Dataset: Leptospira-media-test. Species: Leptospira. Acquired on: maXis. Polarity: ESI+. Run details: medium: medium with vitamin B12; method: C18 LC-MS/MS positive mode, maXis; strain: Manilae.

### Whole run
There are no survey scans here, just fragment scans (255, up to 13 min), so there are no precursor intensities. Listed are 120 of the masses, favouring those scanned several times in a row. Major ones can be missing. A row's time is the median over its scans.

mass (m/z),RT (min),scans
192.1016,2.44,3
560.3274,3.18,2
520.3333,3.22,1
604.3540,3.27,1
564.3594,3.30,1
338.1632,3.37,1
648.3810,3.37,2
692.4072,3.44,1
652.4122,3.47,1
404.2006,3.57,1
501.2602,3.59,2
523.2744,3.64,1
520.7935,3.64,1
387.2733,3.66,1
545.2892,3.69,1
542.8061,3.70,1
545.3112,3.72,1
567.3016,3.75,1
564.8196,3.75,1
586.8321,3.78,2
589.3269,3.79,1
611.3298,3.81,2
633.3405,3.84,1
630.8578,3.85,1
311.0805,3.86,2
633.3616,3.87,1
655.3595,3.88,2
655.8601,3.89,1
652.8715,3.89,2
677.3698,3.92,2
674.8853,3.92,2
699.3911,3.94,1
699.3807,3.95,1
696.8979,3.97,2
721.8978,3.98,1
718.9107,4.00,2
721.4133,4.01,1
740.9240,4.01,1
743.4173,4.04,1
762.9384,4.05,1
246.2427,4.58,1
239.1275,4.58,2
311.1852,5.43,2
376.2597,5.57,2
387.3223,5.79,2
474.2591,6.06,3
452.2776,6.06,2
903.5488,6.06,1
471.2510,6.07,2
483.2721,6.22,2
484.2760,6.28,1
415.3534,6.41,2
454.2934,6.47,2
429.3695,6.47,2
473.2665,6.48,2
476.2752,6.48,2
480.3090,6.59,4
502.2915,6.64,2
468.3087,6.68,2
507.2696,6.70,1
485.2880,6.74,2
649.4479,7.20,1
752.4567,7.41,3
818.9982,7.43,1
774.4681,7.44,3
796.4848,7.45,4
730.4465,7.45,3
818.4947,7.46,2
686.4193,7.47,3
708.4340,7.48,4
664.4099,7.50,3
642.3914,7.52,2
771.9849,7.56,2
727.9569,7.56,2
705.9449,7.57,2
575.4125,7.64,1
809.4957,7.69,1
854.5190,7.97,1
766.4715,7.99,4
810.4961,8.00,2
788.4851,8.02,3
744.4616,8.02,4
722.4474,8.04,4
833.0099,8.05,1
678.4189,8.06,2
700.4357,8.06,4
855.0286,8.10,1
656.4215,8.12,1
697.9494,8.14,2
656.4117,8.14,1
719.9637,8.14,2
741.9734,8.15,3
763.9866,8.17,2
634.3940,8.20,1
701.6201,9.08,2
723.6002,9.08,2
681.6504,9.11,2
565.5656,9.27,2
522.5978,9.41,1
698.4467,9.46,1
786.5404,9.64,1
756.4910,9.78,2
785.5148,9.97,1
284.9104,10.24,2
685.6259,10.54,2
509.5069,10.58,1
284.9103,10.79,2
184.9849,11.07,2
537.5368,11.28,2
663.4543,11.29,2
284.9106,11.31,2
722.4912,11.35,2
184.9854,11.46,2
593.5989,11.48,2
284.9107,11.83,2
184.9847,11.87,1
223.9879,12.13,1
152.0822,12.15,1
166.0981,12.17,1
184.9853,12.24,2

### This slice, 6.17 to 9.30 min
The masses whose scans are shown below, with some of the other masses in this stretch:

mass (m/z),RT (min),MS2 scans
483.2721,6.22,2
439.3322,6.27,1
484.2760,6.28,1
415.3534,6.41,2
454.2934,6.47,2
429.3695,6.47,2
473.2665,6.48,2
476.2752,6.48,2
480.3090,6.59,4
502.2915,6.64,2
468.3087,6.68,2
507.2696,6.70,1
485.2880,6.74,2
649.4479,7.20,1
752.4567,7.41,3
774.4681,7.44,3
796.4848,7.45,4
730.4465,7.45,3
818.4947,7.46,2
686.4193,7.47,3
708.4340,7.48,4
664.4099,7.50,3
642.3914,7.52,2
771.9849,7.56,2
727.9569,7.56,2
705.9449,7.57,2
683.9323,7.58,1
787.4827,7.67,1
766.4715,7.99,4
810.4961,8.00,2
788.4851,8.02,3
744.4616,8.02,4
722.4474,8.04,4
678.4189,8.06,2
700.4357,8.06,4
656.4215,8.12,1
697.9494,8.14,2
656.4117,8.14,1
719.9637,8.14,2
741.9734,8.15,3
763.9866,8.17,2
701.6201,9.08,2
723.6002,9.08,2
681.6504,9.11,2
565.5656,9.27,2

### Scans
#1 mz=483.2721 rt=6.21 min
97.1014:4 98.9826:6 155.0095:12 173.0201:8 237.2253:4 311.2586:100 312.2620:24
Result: Ion C22H44O9P+, likely [M+H]+ of C22H43O9P; structure open. This scan alone may not settle the call.
Annotated peaks: 97.1014: C7H13+ | 155.0095: C3H8O5P+ | 173.0201: C3H10O6P+ | 311.2586: C19H35O3+ loss of C3H9O6P

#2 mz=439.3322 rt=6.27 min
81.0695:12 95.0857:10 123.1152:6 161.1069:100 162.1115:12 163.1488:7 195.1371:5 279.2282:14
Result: Small ions: 163.1488 C12H19+, 161.1069 C10H13N2+, 95.0857 C7H11+, 81.0695 C6H9+.

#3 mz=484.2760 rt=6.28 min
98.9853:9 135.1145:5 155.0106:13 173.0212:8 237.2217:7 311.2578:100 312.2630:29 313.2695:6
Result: A weak lead: LPG 16:1, C22H43O9P, [M+H]+. The selected precursor is its M+1 isotope peak.

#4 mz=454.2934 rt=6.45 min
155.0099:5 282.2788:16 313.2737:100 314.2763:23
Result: LPE 16:0, C21H44NO7P, [M+H]+; lysophosphatidylethanolamine by its class-specific fragments. Branching and the place of the chain on the backbone are not determined.
Annotated peaks: 155.0099: C3H8O5P+ | 282.2788: C18H36NO+ loss of C3H9O6P | 313.2737: C19H37O3+ loss of C2H8NO4P

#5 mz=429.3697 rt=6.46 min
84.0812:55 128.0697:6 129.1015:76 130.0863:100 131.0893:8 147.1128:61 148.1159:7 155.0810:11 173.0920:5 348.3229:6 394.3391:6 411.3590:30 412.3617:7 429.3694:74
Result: [M+H]+ of C24H48N2O4; a weak lead is 6-amino-2-(12-hydroxyoctadecanoylamino)hexanoic acid, CCCCCCC(O)CCCCCCCCCCC(=O)NC(CCCCN)C(=O)O or something close to it.
Candidates for C24H48N2O4 [M+H]+, with the chance of each: 6-amino-2-(12-hydroxyoctadecanoylamino)hexanoic acid, CCCCCCC(O)CCCCCCCCCCC(=O)NC(CCCCN)C(=O)O, p=0.26 | CCCCCCC(O)CCCCCCCCCCC(=O)NCCCCC(N)C(=O)O (in silico), p=0.03 | something else, p=0.71
Annotated peaks: 84.0812: C5H10N+ | 128.0697: C6H10NO2+ | 129.1015: C6H13N2O+ | 130.0863: C6H12NO2+ | 147.1128: C6H15N2O2+ | 155.0810: C7H11N2O2+ | 173.0920: C7H13N2O3+ | 411.3590: C24H47N2O3+ loss of H2O | 429.3694: C24H49N2O4+ (precursor)

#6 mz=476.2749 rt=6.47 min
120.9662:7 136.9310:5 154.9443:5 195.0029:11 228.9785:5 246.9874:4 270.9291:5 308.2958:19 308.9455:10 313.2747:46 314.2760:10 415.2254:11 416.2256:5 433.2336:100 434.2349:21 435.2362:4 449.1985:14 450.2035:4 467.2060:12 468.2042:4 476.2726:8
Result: Comes out with scan 4, and the two masses fit one molecule, C21H44NO7P, as [M+H]+ there and [M+Na]+ here. A weak lead: LPE 16:0, C21H44NO7P, [M+Na]+.
Annotated peaks: 195.0029: C3H9NaO6P+ | 308.2958: C20H38NO+ | 313.2747: C19H37O3+ loss of C2H7NNaO4P | 433.2336: C19H39NaO7P+ loss of C2H5N | 476.2726: C21H44NNaO7P+ (precursor)

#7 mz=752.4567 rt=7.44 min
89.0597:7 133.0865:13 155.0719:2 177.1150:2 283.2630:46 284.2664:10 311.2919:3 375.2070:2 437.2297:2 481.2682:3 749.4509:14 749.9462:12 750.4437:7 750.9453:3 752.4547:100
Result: Small ions: 89.0597 C4H9O2+.

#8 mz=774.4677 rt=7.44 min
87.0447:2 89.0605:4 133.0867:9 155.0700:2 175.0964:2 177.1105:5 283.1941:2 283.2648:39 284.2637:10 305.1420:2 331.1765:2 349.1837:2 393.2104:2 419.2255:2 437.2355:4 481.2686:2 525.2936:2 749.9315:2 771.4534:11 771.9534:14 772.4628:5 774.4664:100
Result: Small ions: 89.0605 C4H9O2+.

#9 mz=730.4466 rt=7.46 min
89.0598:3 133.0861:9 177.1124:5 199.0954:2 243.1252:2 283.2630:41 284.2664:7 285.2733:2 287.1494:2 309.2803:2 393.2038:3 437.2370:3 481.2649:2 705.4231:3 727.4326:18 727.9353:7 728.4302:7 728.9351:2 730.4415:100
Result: Small ions: 89.0598 C4H9O2+.

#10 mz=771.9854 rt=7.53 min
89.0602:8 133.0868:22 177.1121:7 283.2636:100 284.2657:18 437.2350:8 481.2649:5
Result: Small ions: 89.0602 C4H9O2+.

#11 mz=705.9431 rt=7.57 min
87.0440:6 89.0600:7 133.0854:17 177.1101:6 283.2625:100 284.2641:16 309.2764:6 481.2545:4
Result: Small ions: 89.0600 C4H9O2+, 87.0440 C4H7O2+.

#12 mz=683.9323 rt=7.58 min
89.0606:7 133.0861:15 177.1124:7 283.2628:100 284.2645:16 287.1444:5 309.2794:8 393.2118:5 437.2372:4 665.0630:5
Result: Small ions: 89.0606 C4H9O2+.

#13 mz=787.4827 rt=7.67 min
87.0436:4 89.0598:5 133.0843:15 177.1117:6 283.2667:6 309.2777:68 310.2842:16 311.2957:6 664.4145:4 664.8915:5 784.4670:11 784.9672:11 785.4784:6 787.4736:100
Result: Small ions: 89.0598 C4H9O2+, 87.0436 C4H7O2+.

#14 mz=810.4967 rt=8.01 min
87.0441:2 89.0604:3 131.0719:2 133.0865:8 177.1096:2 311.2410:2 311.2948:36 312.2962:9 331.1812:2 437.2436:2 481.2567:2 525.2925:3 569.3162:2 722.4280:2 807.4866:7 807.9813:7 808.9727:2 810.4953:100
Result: Small ions: 89.0604 C4H9O2+, 87.0441 C4H7O2+.

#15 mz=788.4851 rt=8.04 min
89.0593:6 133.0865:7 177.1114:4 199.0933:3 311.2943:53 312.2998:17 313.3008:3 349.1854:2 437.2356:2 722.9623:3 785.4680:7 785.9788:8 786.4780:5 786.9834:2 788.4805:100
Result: Small ions: 89.0593 C4H9O2+.

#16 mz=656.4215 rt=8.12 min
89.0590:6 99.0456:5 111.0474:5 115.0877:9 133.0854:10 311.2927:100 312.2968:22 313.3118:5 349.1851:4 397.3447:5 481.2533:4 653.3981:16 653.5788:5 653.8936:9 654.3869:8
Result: Small ions: 89.0590 C4H9O2+. Tentative formulas, best first: C31H62NO13+ 0.14.

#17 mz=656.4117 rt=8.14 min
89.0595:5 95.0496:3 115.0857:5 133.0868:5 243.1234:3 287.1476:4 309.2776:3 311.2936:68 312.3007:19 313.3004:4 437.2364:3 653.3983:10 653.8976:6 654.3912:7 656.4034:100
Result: Small ions: 115.0857 C5H11N2O+, 89.0595 C4H9O2+.

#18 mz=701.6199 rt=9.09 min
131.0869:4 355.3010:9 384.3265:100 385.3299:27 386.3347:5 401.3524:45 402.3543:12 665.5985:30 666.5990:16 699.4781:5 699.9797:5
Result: Tentative composition C44H81N2O4+.
Candidates for C44H80N2O4 [M+H]+, with the chance of each: CCCCCCC(O)CCCCCCCCCCC(=O)NCc1cccc(CNC(=O)CCCCCCCCCCC(O)CCCCCC)c1, p=0.28 | CCCCCCC(O)CCCCCCCCCCC(=O)NCc1ccc(CNC(=O)CCCCCCCCCCC(O)CCCCCC)cc1, p=0.17 | CCCCCCCC(O)CCCCCCCCCC(=O)NCc1cccc(CNC(=O)CCCCCCCCCC(O)CCCCCCC)c1, p=0.03 | something else, p=0.52
Annotated peaks: 355.3010: C25H39O+ | 384.3265: C26H42NO+ | 401.3524: C26H45N2O+ | 665.5985: C44H77N2O2+ loss of 2 H2O

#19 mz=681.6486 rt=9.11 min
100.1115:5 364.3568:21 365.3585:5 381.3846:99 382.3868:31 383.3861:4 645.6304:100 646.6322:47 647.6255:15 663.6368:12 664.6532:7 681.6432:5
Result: [M+H]+ of C42H84N2O4; a weak lead is CCCCCCC(O)CCCCCCCCCCC(=O)NCCCCCCNC(=O)CCCCCCCCCCC(O)CCCCCC or something close to it.
Annotated peaks: 100.1115: C6H14N+ | 364.3568: C24H46NO+ | 381.3846: C24H49N2O+ | 383.3861: C25H51O2+ | 645.6304: C42H81N2O2+ loss of 2 H2O | 663.6368: C42H83N2O3+ loss of H2O | 681.6432: C42H85N2O4+ (precursor)

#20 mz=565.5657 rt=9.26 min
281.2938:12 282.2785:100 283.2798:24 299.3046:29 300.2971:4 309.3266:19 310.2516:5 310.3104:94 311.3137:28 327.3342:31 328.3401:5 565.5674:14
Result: [M+H]+ of C36H72N2O2; probably N-[2-(hexadecanoylamino)ethyl]octadecanamide, CCCCCCCCCCCCCCCCCC(=O)NCCNC(=O)CCCCCCCCCCCCCCC or a near isomer. Class: Fatty Acyls.
Annotated peaks: 281.2938: C18H37N2+ | 282.2785: C18H36NO+ | 299.3046: C18H39N2O+ | 309.3266: C20H41N2+ | 310.3104: C20H40NO+ | 565.5674: C36H73N2O2+ (precursor)

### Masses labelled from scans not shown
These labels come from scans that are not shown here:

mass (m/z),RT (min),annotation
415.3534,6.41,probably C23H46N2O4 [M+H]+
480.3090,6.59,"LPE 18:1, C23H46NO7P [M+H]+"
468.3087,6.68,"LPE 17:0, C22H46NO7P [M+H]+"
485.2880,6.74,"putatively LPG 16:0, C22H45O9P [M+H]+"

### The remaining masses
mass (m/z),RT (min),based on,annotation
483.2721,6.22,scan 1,probably C22H43O9P [M+H]+
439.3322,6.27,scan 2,no label
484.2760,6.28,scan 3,perhaps an isotope peak of C22H44O9P+
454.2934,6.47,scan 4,"LPE 16:0, C21H44NO7P [M+H]+"
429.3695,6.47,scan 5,"tentatively 6-amino-2-(12-hydroxyoctadecanoylamino)hexanoic acid or an isomer, C24H48N2O4 [M+H]+"
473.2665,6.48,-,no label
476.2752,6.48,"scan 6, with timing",probably [M+Na]+ of the molecule that gives 454.2934 (LPE 16:0)
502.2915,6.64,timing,probably [M+Na]+ of the molecule that gives 480.3090 (LPE 18:1)
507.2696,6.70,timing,probably [M+Na]+ of the molecule that gives 485.2880 (putatively LPG 16:0)
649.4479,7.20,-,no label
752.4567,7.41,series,"likely an ethoxylated polymer, one of a series 44.026 Da apart in neutral mass"
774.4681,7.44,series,"likely an ethoxylated polymer, one of a series 44.026 Da apart in neutral mass"
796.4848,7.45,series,"likely an ethoxylated polymer, one of a series 44.026 Da apart in neutral mass"
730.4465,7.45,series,"likely an ethoxylated polymer, one of a series 44.026 Da apart in neutral mass"
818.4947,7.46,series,"likely an ethoxylated polymer, one of a series 44.026 Da apart in neutral mass"
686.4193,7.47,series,"likely an ethoxylated polymer, one of a series 44.026 Da apart in neutral mass"
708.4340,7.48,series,"likely an ethoxylated polymer, one of a series 44.026 Da apart in neutral mass"
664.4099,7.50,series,"likely an ethoxylated polymer, one of a series 44.026 Da apart in neutral mass"
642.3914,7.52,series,"likely an ethoxylated polymer, one of a series 44.026 Da apart in neutral mass"
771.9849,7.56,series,"likely an ethoxylated polymer, one of a series 44.026 Da apart in neutral mass"
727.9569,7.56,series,"likely an ethoxylated polymer, one of a series 44.026 Da apart in neutral mass"
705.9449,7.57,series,"likely an ethoxylated polymer, one of a series 44.026 Da apart in neutral mass"
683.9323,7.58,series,"likely an ethoxylated polymer, one of a series 44.026 Da apart in neutral mass"
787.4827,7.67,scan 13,no label
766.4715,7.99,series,"likely an ethoxylated polymer, one of a series 44.026 Da apart in neutral mass"
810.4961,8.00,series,"likely an ethoxylated polymer, one of a series 44.026 Da apart in neutral mass"
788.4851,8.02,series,"likely an ethoxylated polymer, one of a series 44.026 Da apart in neutral mass"
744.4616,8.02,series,"likely an ethoxylated polymer, one of a series 44.026 Da apart in neutral mass"
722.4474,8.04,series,"likely an ethoxylated polymer, one of a series 44.026 Da apart in neutral mass"
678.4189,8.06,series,"likely an ethoxylated polymer, one of a series 44.026 Da apart in neutral mass"
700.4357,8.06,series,"likely an ethoxylated polymer, one of a series 44.026 Da apart in neutral mass"
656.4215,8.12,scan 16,no label
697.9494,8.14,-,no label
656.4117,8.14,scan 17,no label
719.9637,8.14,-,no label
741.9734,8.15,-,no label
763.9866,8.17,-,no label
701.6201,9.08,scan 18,tentatively C44H81N2O4+
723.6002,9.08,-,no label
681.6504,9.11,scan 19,"tentatively CCCCCCC(O)CCCCCCCCCCC(=O)NCCCCCCNC(=O)CCCCCCCCCCC(O)CCCCCC or an isomer, C42H84N2O4 [M+H]+, usually a lab contaminant"
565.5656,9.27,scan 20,"likely N-[2-(hexadecanoylamino)ethyl]octadecanamide or an isomer, C36H72N2O2 [M+H]+, usually a lab contaminant"

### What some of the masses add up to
- At 6.47 min, 2 masses probably come from one molecule, LPE 16:0 (C21H44NO7P): 454.2934 [M+H]+ and 476.2752 [M+Na]+.
- At 6.59 min, 2 masses probably come from one molecule, LPE 18:1 (C23H46NO7P): 480.3090 [M+H]+ and 502.2915 [M+Na]+.
- At 6.74 min, 2 masses probably come from one molecule, putatively LPG 16:0 (C22H45O9P): 485.2880 [M+H]+ and 507.2696 [M+Na]+.